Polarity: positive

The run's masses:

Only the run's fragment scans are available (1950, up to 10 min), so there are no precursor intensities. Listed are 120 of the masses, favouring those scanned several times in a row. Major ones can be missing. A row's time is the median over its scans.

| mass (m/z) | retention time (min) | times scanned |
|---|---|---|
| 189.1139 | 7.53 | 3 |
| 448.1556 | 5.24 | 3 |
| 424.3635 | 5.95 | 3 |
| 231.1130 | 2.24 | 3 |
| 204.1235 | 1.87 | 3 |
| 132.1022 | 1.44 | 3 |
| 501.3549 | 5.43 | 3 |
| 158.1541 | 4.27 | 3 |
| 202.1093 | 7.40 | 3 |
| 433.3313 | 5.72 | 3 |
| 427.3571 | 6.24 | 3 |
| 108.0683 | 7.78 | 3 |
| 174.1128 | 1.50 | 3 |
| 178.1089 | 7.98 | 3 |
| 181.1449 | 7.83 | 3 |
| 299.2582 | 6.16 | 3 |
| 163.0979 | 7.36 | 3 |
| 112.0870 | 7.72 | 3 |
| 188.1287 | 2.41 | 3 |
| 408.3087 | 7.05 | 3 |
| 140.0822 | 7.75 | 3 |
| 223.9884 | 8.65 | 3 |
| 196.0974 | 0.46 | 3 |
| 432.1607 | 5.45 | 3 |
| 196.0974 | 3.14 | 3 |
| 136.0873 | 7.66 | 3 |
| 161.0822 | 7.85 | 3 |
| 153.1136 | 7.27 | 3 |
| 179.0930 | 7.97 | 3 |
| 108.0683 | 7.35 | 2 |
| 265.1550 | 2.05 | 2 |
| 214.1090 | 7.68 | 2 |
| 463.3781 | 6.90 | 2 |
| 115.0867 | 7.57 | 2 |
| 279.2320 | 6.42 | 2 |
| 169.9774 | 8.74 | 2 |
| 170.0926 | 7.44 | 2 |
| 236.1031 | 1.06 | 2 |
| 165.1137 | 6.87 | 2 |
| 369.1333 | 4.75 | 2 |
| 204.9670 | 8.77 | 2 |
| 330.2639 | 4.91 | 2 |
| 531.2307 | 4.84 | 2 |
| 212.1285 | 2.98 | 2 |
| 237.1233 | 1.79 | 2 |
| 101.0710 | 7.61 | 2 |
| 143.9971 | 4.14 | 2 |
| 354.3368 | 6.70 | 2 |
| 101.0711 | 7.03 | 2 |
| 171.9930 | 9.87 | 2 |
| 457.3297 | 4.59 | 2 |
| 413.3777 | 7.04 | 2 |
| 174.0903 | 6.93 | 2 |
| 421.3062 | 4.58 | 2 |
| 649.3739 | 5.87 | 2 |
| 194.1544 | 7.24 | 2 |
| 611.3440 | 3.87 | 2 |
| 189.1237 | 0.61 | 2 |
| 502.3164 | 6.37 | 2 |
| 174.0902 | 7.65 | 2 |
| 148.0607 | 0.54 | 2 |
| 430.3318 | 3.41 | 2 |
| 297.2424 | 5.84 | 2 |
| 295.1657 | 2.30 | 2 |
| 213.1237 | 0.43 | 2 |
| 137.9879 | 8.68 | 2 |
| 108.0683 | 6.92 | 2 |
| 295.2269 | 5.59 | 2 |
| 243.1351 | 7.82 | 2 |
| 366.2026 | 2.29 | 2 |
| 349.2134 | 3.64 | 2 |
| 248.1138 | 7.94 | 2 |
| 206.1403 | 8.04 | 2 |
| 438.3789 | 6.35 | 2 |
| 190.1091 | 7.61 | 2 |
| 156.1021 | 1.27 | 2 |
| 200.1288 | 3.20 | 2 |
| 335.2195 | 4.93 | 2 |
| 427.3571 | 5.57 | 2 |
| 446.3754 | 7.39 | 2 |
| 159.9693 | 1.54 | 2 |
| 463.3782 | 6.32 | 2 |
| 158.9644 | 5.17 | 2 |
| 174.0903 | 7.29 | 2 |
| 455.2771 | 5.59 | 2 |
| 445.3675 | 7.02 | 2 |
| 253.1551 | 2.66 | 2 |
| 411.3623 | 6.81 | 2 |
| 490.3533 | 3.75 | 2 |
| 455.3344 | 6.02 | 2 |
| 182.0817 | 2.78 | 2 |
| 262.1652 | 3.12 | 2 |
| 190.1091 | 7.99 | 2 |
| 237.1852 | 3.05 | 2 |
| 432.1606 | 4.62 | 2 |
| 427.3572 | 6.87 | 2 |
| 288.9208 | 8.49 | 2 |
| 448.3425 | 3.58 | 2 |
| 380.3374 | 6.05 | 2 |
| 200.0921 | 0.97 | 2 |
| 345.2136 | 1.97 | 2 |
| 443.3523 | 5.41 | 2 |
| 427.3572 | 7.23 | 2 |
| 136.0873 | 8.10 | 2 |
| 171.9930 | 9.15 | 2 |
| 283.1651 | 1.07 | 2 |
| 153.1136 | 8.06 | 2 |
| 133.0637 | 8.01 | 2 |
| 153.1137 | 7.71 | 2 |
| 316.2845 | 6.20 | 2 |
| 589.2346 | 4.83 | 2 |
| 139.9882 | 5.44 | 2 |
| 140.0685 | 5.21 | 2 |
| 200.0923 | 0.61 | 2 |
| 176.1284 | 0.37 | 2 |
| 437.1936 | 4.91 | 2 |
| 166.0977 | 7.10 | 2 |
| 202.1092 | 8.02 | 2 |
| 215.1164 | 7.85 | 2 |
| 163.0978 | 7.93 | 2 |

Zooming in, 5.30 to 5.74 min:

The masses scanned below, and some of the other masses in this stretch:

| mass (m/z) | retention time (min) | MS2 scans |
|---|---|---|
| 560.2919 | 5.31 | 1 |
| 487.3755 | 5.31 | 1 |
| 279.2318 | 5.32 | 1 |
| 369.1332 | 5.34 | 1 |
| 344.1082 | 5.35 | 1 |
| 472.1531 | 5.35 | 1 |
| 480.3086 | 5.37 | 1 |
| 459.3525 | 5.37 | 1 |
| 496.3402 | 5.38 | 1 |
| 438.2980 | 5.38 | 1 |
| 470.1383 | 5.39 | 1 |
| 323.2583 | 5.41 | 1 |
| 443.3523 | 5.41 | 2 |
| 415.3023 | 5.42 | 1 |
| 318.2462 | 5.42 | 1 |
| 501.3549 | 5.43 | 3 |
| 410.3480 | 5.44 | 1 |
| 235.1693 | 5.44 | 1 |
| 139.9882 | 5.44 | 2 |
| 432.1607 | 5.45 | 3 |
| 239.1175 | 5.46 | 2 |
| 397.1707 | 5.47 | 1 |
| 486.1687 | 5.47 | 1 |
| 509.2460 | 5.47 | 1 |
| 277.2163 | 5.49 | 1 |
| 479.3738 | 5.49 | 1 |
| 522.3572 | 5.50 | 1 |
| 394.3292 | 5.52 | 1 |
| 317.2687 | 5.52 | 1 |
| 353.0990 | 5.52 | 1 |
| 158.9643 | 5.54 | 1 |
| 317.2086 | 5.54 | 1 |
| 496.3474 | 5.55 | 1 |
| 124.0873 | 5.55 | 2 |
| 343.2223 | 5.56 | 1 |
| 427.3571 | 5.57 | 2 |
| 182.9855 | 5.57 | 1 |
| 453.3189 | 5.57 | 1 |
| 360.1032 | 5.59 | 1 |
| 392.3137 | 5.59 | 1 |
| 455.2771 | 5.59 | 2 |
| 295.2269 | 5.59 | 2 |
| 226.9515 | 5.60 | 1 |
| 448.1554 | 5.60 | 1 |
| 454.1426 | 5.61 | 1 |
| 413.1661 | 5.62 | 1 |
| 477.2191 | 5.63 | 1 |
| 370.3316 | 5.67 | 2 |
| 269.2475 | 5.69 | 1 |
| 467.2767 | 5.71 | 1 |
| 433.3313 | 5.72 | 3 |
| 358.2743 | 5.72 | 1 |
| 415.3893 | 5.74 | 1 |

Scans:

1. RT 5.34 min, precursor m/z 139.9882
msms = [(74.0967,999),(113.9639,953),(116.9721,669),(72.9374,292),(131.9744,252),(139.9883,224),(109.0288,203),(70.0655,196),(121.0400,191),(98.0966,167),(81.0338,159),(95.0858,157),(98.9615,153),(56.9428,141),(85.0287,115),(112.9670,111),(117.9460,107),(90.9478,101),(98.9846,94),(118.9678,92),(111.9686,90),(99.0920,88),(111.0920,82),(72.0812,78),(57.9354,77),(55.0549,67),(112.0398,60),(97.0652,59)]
Reads as inorganic or metal-containing ion. A better scan would help confirm this. (p = 0.78)

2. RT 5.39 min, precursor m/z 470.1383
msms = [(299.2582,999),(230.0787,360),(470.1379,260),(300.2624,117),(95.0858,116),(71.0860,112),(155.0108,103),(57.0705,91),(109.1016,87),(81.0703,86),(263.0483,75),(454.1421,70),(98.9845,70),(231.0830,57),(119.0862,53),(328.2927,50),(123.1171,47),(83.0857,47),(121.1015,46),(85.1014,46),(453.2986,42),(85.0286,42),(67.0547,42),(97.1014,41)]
Ion formula probably C26H22FNNaO5+. This ion alone may not settle the call. Some main peaks are unassigned, so the spectrum may be mixed.

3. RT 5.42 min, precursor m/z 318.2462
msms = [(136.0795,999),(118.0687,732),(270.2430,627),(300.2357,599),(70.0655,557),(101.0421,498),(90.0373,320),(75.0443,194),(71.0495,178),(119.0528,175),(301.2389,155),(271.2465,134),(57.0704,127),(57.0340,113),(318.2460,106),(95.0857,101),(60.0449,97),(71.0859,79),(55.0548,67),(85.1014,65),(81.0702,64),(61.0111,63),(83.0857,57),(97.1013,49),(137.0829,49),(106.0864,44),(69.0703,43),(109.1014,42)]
Ion C17H36NO2S+, likely [M+H]+ of C17H35NO2S; structure open. (p = 0.99).
Possible structures for C17H35NO2S [M+H]+ (probability):
- N-(1-hydroxy-4-methylsulfanylbutan-2-yl)dodecanamide, CCCCCCCCCCCC(=O)NC(CO)CCSC (0.23)
- not listed (0.77)
Peak formulas, by exact mass:
- 318.2460 = C17H36NO2S+ (precursor)
- 300.2357 = C17H34NOS+
- 270.2430 = C16H32NO2+
- 136.0795 = C5H14NOS+
- 119.0528 = C5H11OS+
- 118.0687 = C5H12NS+
- 109.1014 = C8H13+
- 106.0864 = C4H12NO2+
- 101.0421 = C5H9S+
- 97.1013 = C7H13+
- 95.0857 = C7H11+
- 90.0373 = C3H8NS+
- 85.1014 = C6H13+
- 83.0857 = C6H11+
- 81.0702 = C6H9+
- 75.0443 = C3H7O2+
- 71.0859 = C5H11+
- 71.0495 = C4H7O+
- 70.0655 = C4H8N+
- 69.0703 = C5H9+
- 61.0111 = C2H5S+
- 60.0449 = C2H6NO+
- 57.0704 = C4H9+
- 57.0340 = C3H5O+
- 55.0548 = C4H7+

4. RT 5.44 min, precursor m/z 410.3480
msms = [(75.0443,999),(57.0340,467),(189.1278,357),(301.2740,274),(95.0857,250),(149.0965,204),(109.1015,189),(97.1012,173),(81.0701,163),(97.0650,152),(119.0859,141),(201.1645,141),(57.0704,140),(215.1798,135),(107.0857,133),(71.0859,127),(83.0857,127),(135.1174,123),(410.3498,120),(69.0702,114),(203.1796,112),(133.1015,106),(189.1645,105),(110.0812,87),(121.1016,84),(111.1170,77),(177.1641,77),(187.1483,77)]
Ion C21H48NO6+, likely [M+NH4]+ of C21H44O6; structure open. (p = 0.90).
Peak formulas, by exact mass:
- 410.3498 = C21H48NO6+ (precursor)
- 301.2740 = C18H37O3+
- 215.1798 = C16H23+
- 203.1796 = C15H23+
- 201.1645 = C15H21+
- 189.1645 = C14H21+
- 189.1278 = C13H17O+
- 187.1483 = C14H19+
- 177.1641 = C13H21+
- 149.0965 = C10H13O+
- 135.1174 = C10H15+
- 133.1015 = C10H13+
- 121.1016 = C9H13+
- 119.0859 = C9H11+
- 111.1170 = C8H15+
- 109.1015 = C8H13+
- 107.0857 = C8H11+
- 97.1012 = C7H13+
- 97.0650 = C6H9O+
- 95.0857 = C7H11+
- 83.0857 = C6H11+
- 81.0701 = C6H9+
- 75.0443 = C3H7O2+
- 71.0859 = C5H11+
- 69.0702 = C5H9+
- 57.0704 = C4H9+
- 57.0340 = C3H5O+

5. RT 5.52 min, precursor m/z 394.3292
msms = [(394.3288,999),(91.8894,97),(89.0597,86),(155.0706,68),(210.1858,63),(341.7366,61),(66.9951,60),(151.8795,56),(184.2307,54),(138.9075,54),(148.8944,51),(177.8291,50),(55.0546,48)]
Ion formula C22H45NNaO3+; adduct and structure open. This ion alone may not settle the call.

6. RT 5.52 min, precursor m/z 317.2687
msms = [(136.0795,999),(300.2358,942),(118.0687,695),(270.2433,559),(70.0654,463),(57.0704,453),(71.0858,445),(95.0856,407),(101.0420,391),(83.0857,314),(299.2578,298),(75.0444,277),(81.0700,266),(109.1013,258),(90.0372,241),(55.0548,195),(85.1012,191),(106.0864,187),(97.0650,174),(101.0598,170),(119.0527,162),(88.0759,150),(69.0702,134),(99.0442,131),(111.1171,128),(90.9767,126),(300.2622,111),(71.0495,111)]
Neutral losses: H2O to 299.2578. Fragments with one fitting formula: 111.1171 C8H15+, 109.1013 C8H13+, 106.0864 C4H12NO2+, 101.0598 C5H9O2+, 99.0442 C5H7O2+, 97.0650 C6H9O+, 95.0856 C7H11+, 88.0759 C4H10NO+, 85.1012 C6H13+, 83.0857 C6H11+, 81.0700 C6H9+, 75.0444 C3H7O2+, 71.0858 C5H11+, 71.0495 C4H7O+, 70.0654 C4H8N+, 69.0702 C5H9+, 57.0704 C4H9+, 55.0548 C4H7+. Commonly read as 70.0654 (proline immonium), though other structures fit. No formula scored well. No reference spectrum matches.

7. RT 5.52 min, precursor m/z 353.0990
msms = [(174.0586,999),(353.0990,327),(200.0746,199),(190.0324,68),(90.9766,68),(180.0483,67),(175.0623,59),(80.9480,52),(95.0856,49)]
Tentatively CCOC(=O)C1CSC(C2CSC(c3ccccc3O)=N2)N1C or a related isomer (C16H20N2O3S2, [M+H]+). (p = 0.51). Likely class: Carboxylic acids and derivatives.
Possible structures for C16H20N2O3S2 [M+H]+ (probability):
- CCOC(=O)C1CSC(C2CSC(c3ccccc3O)=N2)N1C (0.27)
- Watasemycin B, CC1SC(c2ccccc2O)=NC1C1SCC(C)(C(=O)O)N1C (0.09)
- COC(=O)C1(C)CSC(C2CSC(c3ccccc3O)=N2)N1C (in silico) (0.07)
- not listed (0.57)
Peak formulas, by exact mass:
- 353.0990 = C16H21N2O3S2+ (precursor)
- 200.0746 = C9H14NO2S+
- 190.0324 = C10H8NOS+
- 180.0483 = C9H10NOS+
- 174.0586 = C7H12NO2S+
- 95.0856 = C7H11+

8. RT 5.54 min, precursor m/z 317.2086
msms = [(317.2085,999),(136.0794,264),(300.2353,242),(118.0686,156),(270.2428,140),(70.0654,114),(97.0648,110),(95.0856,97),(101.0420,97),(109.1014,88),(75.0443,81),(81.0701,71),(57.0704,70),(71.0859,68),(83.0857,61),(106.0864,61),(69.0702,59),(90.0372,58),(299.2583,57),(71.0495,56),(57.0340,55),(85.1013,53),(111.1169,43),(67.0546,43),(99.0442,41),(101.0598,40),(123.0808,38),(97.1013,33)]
Fragments with one fitting formula: 123.0808 C8H11O+, 111.1169 C8H15+, 109.1014 C8H13+, 106.0864 C4H12NO2+, 101.0598 C5H9O2+, 99.0442 C5H7O2+, 97.1013 C7H13+, 97.0648 C6H9O+, 95.0856 C7H11+, 85.1013 C6H13+, 83.0857 C6H11+, 81.0701 C6H9+, 75.0443 C3H7O2+, 71.0859 C5H11+, 71.0495 C4H7O+, 70.0654 C4H8N+, 69.0702 C5H9+, 67.0546 C5H7+, 57.0704 C4H9+, 57.0340 C3H5O+. Commonly read as 70.0654 (proline immonium), though other structures fit. No formula scored well. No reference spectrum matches.

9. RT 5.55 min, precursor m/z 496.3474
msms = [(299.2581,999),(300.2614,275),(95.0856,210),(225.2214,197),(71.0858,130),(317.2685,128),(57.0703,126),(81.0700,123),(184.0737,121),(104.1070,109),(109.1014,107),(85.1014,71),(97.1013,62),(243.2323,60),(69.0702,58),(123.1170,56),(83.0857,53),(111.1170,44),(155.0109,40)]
A weak lead: MGMG 15:0, C24H46O9, [M+NH4]+. A better scan would help confirm this. (p = 0.66).
Peak formulas, by exact mass:
- 317.2685 = C18H37O4+
- 299.2581 = C18H35O3+
- 243.2323 = C15H31O2+
- 225.2214 = C15H29O+
- 123.1170 = C9H15+
- 111.1170 = C8H15+
- 109.1014 = C8H13+
- 97.1013 = C7H13+
- 95.0856 = C7H11+
- 85.1014 = C6H13+
- 83.0857 = C6H11+
- 81.0700 = C6H9+
- 71.0858 = C5H11+
- 69.0702 = C5H9+
- 57.0703 = C4H9+

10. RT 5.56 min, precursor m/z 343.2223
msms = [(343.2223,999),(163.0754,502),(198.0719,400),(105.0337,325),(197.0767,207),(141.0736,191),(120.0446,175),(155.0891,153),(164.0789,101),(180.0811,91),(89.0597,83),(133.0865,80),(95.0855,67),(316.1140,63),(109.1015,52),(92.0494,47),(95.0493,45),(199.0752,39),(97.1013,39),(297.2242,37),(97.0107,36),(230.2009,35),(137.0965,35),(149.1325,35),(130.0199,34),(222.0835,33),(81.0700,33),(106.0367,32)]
Fragments with one fitting formula: 149.1325 C11H17+, 137.0965 C9H13O+, 133.0865 C6H13O3+, 109.1015 C8H13+, 97.1013 C7H13+, 95.0855 C7H11+, 95.0493 C6H7O+, 92.0494 C6H6N+, 89.0597 C4H9O2+, 81.0700 C6H9+. Commonly read as 133.0865 (polyethylene glycol unit), 89.0597 (polyethylene glycol unit), though other structures fit. No formula scored well. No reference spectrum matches.

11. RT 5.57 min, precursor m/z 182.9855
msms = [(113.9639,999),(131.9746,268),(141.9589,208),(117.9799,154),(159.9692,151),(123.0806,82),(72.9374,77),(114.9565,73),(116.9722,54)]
Reads as inorganic or metal-containing ion. (p = 0.80)

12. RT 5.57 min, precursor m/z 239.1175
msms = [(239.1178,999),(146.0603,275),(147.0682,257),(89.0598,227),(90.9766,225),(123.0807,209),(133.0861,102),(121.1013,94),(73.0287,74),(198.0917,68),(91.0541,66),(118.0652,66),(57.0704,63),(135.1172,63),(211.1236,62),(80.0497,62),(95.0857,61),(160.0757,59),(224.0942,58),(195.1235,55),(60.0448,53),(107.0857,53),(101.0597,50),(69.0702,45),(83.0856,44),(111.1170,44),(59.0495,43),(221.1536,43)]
Ion formula probably C15H15N2O+. A better scan would help confirm this. (p = 0.75).
Peak formulas, by exact mass:
- 239.1178 = C15H15N2O+ (precursor)
- 224.0942 = C14H12N2O+•
- 211.1236 = C14H15N2+
- 198.0917 = C13H12NO+
- 160.0757 = C10H10NO+
- 147.0682 = C9H9NO+•
- 146.0603 = C9H8NO+
- 123.0807 = C8H11O+
- 118.0652 = C8H8N+
- 107.0857 = C8H11+
- 95.0857 = C7H11+
- 91.0541 = C7H7+
- 80.0497 = C5H6N+
- 69.0702 = C5H9+
- 60.0448 = C2H6NO+
- 59.0495 = C3H7O+
- 57.0704 = C4H9+

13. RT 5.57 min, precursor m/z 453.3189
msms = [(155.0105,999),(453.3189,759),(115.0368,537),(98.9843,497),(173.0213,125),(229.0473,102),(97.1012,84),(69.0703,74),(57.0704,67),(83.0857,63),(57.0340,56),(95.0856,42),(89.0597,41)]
Ion C24H46NaO6+, likely [M+Na]+ of C24H46O6; structure open. (p = 0.73).
Peak formulas, by exact mass:
- 453.3189 = C24H46NaO6+ (precursor)
- 115.0368 = C3H8NaO3+
- 97.1012 = C7H13+
- 95.0856 = C7H11+
- 83.0857 = C6H11+
- 69.0703 = C5H9+
- 57.0704 = C4H9+
- 57.0340 = C3H5O+

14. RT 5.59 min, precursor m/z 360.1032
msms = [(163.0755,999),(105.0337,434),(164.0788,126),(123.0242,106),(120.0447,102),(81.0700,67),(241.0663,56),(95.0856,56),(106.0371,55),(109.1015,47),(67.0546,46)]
Tentative formulas, best first: C22H15FNO3+, score 0.69. Assuming C22H15FNO3+: assigned product ions: 241.0663 C15H10FO2+, 123.0242 C7H4FO+, 120.0447 C7H6NO+, 105.0337 C7H5O+, 67.0546 C5H7+. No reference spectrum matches.

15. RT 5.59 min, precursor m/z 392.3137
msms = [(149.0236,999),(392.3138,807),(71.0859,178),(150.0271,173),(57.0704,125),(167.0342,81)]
Ion formula C22H43NNaO3+; adduct and structure open. This ion alone may not settle the call.

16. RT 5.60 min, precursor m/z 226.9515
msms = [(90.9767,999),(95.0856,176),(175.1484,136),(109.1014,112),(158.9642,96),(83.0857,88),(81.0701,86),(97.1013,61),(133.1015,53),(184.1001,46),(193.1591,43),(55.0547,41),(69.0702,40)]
Reads as salt cluster ion. (p = 0.95)

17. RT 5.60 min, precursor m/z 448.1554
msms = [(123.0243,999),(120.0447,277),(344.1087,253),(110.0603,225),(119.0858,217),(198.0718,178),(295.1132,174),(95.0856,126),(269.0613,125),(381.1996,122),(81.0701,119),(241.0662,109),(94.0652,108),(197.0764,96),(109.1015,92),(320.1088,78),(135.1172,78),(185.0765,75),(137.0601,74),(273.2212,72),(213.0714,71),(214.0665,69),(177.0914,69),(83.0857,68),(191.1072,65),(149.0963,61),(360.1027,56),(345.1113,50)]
Ion formula probably C26H23FNO5+. (p = 0.53).
Peak formulas, by exact mass:
- 344.1087 = C22H15FNO2+
- 320.1088 = C20H15FNO2+
- 269.0613 = C16H10FO3+
- 213.0714 = C14H10FO+
- 198.0718 = C13H9FN+
- 197.0764 = C14H10F+
- 185.0765 = C13H10F+
- 177.0914 = C11H13O2+
- 149.0963 = C10H13O+
- 135.1172 = C10H15+
- 123.0243 = C7H4FO+
- 120.0447 = C7H6NO+
- 119.0858 = C9H11+
- 110.0603 = C6H8NO+
- 109.1015 = C8H13+
- 95.0856 = C7H11+
- 94.0652 = C6H8N+
- 83.0857 = C6H11+
- 81.0701 = C6H9+

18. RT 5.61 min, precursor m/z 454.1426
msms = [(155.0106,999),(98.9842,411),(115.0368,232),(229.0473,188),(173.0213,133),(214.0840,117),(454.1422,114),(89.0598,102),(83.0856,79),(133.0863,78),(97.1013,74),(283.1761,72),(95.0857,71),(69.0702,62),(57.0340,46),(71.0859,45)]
Fragments with one fitting formula: 133.0863 C6H13O3+, 97.1013 C7H13+, 95.0857 C7H11+, 89.0598 C4H9O2+, 83.0856 C6H11+, 69.0702 C5H9+. No formula scored well. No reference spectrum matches.

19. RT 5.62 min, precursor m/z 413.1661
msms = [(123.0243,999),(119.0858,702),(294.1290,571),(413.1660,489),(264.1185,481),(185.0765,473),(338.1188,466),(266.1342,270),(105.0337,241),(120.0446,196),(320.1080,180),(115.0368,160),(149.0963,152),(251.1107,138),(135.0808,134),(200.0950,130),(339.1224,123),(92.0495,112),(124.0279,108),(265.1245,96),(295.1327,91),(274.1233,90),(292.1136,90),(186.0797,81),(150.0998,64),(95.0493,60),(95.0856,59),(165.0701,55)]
Fragments with one fitting formula: 149.0963 C10H13O+, 135.0808 C9H11O+, 119.0858 C9H11+, 95.0856 C7H11+, 95.0493 C6H7O+, 92.0495 C6H6N+. No formula scored well. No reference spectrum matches.

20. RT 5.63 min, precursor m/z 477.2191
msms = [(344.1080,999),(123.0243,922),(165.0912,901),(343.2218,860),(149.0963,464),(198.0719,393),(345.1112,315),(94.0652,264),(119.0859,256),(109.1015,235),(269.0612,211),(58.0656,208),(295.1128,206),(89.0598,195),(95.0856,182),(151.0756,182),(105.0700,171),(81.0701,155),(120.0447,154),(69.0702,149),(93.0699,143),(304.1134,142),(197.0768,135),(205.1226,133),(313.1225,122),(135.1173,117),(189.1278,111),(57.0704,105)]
Fragments with one fitting formula: 151.0756 C9H11O2+, 149.0963 C10H13O+, 135.1173 C10H15+, 119.0859 C9H11+, 109.1015 C8H13+, 105.0700 C8H9+, 95.0856 C7H11+, 94.0652 C6H8N+, 93.0699 C7H9+, 89.0598 C4H9O2+, 81.0701 C6H9+, 69.0702 C5H9+, 58.0656 C3H8N+, 57.0704 C4H9+. Commonly read as 89.0598 (polyethylene glycol unit), though other structures fit. No formula scored well. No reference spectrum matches.

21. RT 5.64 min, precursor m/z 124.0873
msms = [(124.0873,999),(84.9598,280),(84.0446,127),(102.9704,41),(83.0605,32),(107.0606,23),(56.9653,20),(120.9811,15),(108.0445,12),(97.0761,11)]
Ion formula probably C6H10N3+. The call may need more than this one scan.

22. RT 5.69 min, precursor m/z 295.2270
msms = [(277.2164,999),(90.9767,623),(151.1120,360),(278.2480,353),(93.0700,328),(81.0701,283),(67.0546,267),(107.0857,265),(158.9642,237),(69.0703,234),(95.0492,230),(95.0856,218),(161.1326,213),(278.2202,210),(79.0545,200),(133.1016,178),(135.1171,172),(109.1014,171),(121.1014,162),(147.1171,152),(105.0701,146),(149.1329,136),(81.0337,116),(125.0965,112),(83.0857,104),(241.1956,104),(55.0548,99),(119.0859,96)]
Ion C18H31O3+, likely [M+H]+ of C18H30O3; structure open. (p = 0.87).
Peak formulas, by exact mass:
- 277.2164 = C18H29O2+
- 241.1956 = C18H25+
- 161.1326 = C12H17+
- 151.1120 = C10H15O+
- 149.1329 = C11H17+
- 147.1171 = C11H15+
- 135.1171 = C10H15+
- 133.1016 = C10H13+
- 125.0965 = C8H13O+
- 121.1014 = C9H13+
- 119.0859 = C9H11+
- 109.1014 = C8H13+
- 107.0857 = C8H11+
- 105.0701 = C8H9+
- 95.0856 = C7H11+
- 95.0492 = C6H7O+
- 93.0700 = C7H9+
- 83.0857 = C6H11+
- 81.0701 = C6H9+
- 81.0337 = C5H5O+
- 79.0545 = C6H7+
- 69.0703 = C5H9+
- 67.0546 = C5H7+
- 55.0548 = C4H7+

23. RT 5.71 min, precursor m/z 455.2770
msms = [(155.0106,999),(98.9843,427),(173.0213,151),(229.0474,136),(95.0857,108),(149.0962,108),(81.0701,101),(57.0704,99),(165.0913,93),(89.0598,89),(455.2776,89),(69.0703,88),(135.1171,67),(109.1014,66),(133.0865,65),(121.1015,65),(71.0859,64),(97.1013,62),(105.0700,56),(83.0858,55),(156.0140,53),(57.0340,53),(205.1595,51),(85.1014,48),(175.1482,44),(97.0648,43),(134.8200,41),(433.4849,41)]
A weak lead: LPG O-15:1, C21H43O8P, [M+H]+. (p = 0.66).
Peak formulas, by exact mass:
- 455.2776 = C21H44O8P+ (precursor)
- 229.0474 = C6H14O7P+
- 205.1595 = C14H21O+
- 175.1482 = C13H19+
- 173.0213 = C3H10O6P+
- 165.0913 = C10H13O2+
- 155.0106 = C3H8O5P+
- 149.0962 = C10H13O+
- 135.1171 = C10H15+
- 133.0865 = C6H13O3+
- 121.1015 = C9H13+
- 109.1014 = C8H13+
- 105.0700 = C8H9+
- 98.9843 = H4O4P+
- 97.1013 = C7H13+
- 97.0648 = C6H9O+
- 95.0857 = C7H11+
- 89.0598 = C4H9O2+
- 85.1014 = C6H13+
- 83.0858 = C6H11+
- 81.0701 = C6H9+
- 71.0859 = C5H11+
- 69.0703 = C5H9+
- 57.0704 = C4H9+
- 57.0340 = C3H5O+

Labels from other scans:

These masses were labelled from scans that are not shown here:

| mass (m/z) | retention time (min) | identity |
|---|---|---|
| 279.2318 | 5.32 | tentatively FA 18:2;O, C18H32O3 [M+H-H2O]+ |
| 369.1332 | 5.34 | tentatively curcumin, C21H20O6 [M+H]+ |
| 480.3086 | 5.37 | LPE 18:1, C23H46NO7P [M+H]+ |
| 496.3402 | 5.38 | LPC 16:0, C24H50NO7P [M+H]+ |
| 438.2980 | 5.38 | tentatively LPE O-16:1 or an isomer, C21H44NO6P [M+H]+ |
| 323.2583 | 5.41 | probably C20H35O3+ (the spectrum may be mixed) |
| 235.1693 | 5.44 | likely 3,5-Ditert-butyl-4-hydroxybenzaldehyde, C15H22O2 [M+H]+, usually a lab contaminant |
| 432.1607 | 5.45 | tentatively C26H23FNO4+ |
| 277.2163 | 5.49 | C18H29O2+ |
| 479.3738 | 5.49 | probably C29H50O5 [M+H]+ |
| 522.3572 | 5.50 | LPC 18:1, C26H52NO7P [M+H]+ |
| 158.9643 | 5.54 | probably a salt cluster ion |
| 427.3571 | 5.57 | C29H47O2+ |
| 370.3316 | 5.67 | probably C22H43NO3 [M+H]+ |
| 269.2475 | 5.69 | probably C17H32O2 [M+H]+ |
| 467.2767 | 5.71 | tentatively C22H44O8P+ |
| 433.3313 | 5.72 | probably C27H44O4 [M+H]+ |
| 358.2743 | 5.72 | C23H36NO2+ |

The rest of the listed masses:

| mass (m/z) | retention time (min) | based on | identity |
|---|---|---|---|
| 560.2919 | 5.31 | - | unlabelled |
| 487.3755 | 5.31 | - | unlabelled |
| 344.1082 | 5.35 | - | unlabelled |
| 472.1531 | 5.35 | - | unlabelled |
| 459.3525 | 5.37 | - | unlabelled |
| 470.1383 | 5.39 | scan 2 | tentatively C26H22FNNaO5+ (the spectrum may be mixed) |
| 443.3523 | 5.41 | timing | probably [M+H-2H2O]+ of the molecule that gives 479.3738 (C29H50O5) |
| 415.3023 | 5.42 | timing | probably [M+Na]+ of the molecule that gives 410.3480 (C21H44O6) |
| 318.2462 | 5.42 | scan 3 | probably C17H35NO2S [M+H]+ |
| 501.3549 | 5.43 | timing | probably [M+Na]+ of the molecule that gives 479.3738 (C29H50O5) |
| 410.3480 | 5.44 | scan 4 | probably C21H44O6 [M+NH4]+ |
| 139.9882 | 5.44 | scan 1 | probably an inorganic or metal-containing ion |
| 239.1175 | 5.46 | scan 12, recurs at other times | tentatively C15H15N2O+ (perhaps background, or a peak's tail) |
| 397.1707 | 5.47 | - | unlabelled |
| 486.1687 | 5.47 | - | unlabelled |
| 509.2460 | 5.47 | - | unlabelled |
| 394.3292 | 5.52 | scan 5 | probably C22H45NNaO3+ |
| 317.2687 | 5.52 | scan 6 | unlabelled |
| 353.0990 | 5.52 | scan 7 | tentatively CCOC(=O)C1CSC(C2CSC(c3ccccc3O)=N2)N1C or an isomer, C16H20N2O3S2 [M+H]+ |
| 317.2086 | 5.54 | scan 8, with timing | probably [M+Na]+ of the molecule that gives 295.2269 (C18H30O3) |
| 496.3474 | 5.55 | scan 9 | tentatively MGMG 15:0, C24H46O9 [M+NH4]+ |
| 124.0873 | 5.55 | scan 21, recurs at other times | tentatively C6H10N3+ (perhaps background, or a peak's tail) |
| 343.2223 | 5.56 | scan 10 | unlabelled |
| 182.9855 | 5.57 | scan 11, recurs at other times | probably an inorganic or metal-containing ion (perhaps background, or a peak's tail) |
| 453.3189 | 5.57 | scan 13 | probably C24H46O6 [M+Na]+ |
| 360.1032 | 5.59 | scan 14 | unlabelled |
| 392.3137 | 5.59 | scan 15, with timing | probably [M+Na]+ of the molecule that gives 370.3316 (C22H43NO3) |
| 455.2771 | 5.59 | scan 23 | tentatively LPG O-15:1, C21H43O8P [M+H]+ |
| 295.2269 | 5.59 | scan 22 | probably C18H30O3 [M+H]+ |
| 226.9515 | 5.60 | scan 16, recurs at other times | probably a salt cluster ion (perhaps background, or a peak's tail) |
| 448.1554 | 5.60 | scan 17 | tentatively C26H23FNO5+ |
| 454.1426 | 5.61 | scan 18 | unlabelled |
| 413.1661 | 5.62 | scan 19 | unlabelled |
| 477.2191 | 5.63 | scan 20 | unlabelled |
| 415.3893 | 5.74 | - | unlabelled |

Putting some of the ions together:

- At 5.44 min, 2 masses probably come from one molecule, C21H44O6: 410.3480 [M+NH4]+ and 415.3023 [M+Na]+.
- At 5.49 min, 3 masses probably come from one molecule, C29H50O5: 479.3738 [M+H]+, 501.3549 [M+Na]+ and 443.3523 [M+H-2H2O]+.
- At 5.59 min, 2 masses probably come from one molecule, C18H30O3: 295.2269 [M+H]+ and 317.2086 [M+Na]+.
- At 5.67 min, 2 masses probably come from one molecule, C22H43NO3: 370.3316 [M+H]+ and 392.3137 [M+Na]+.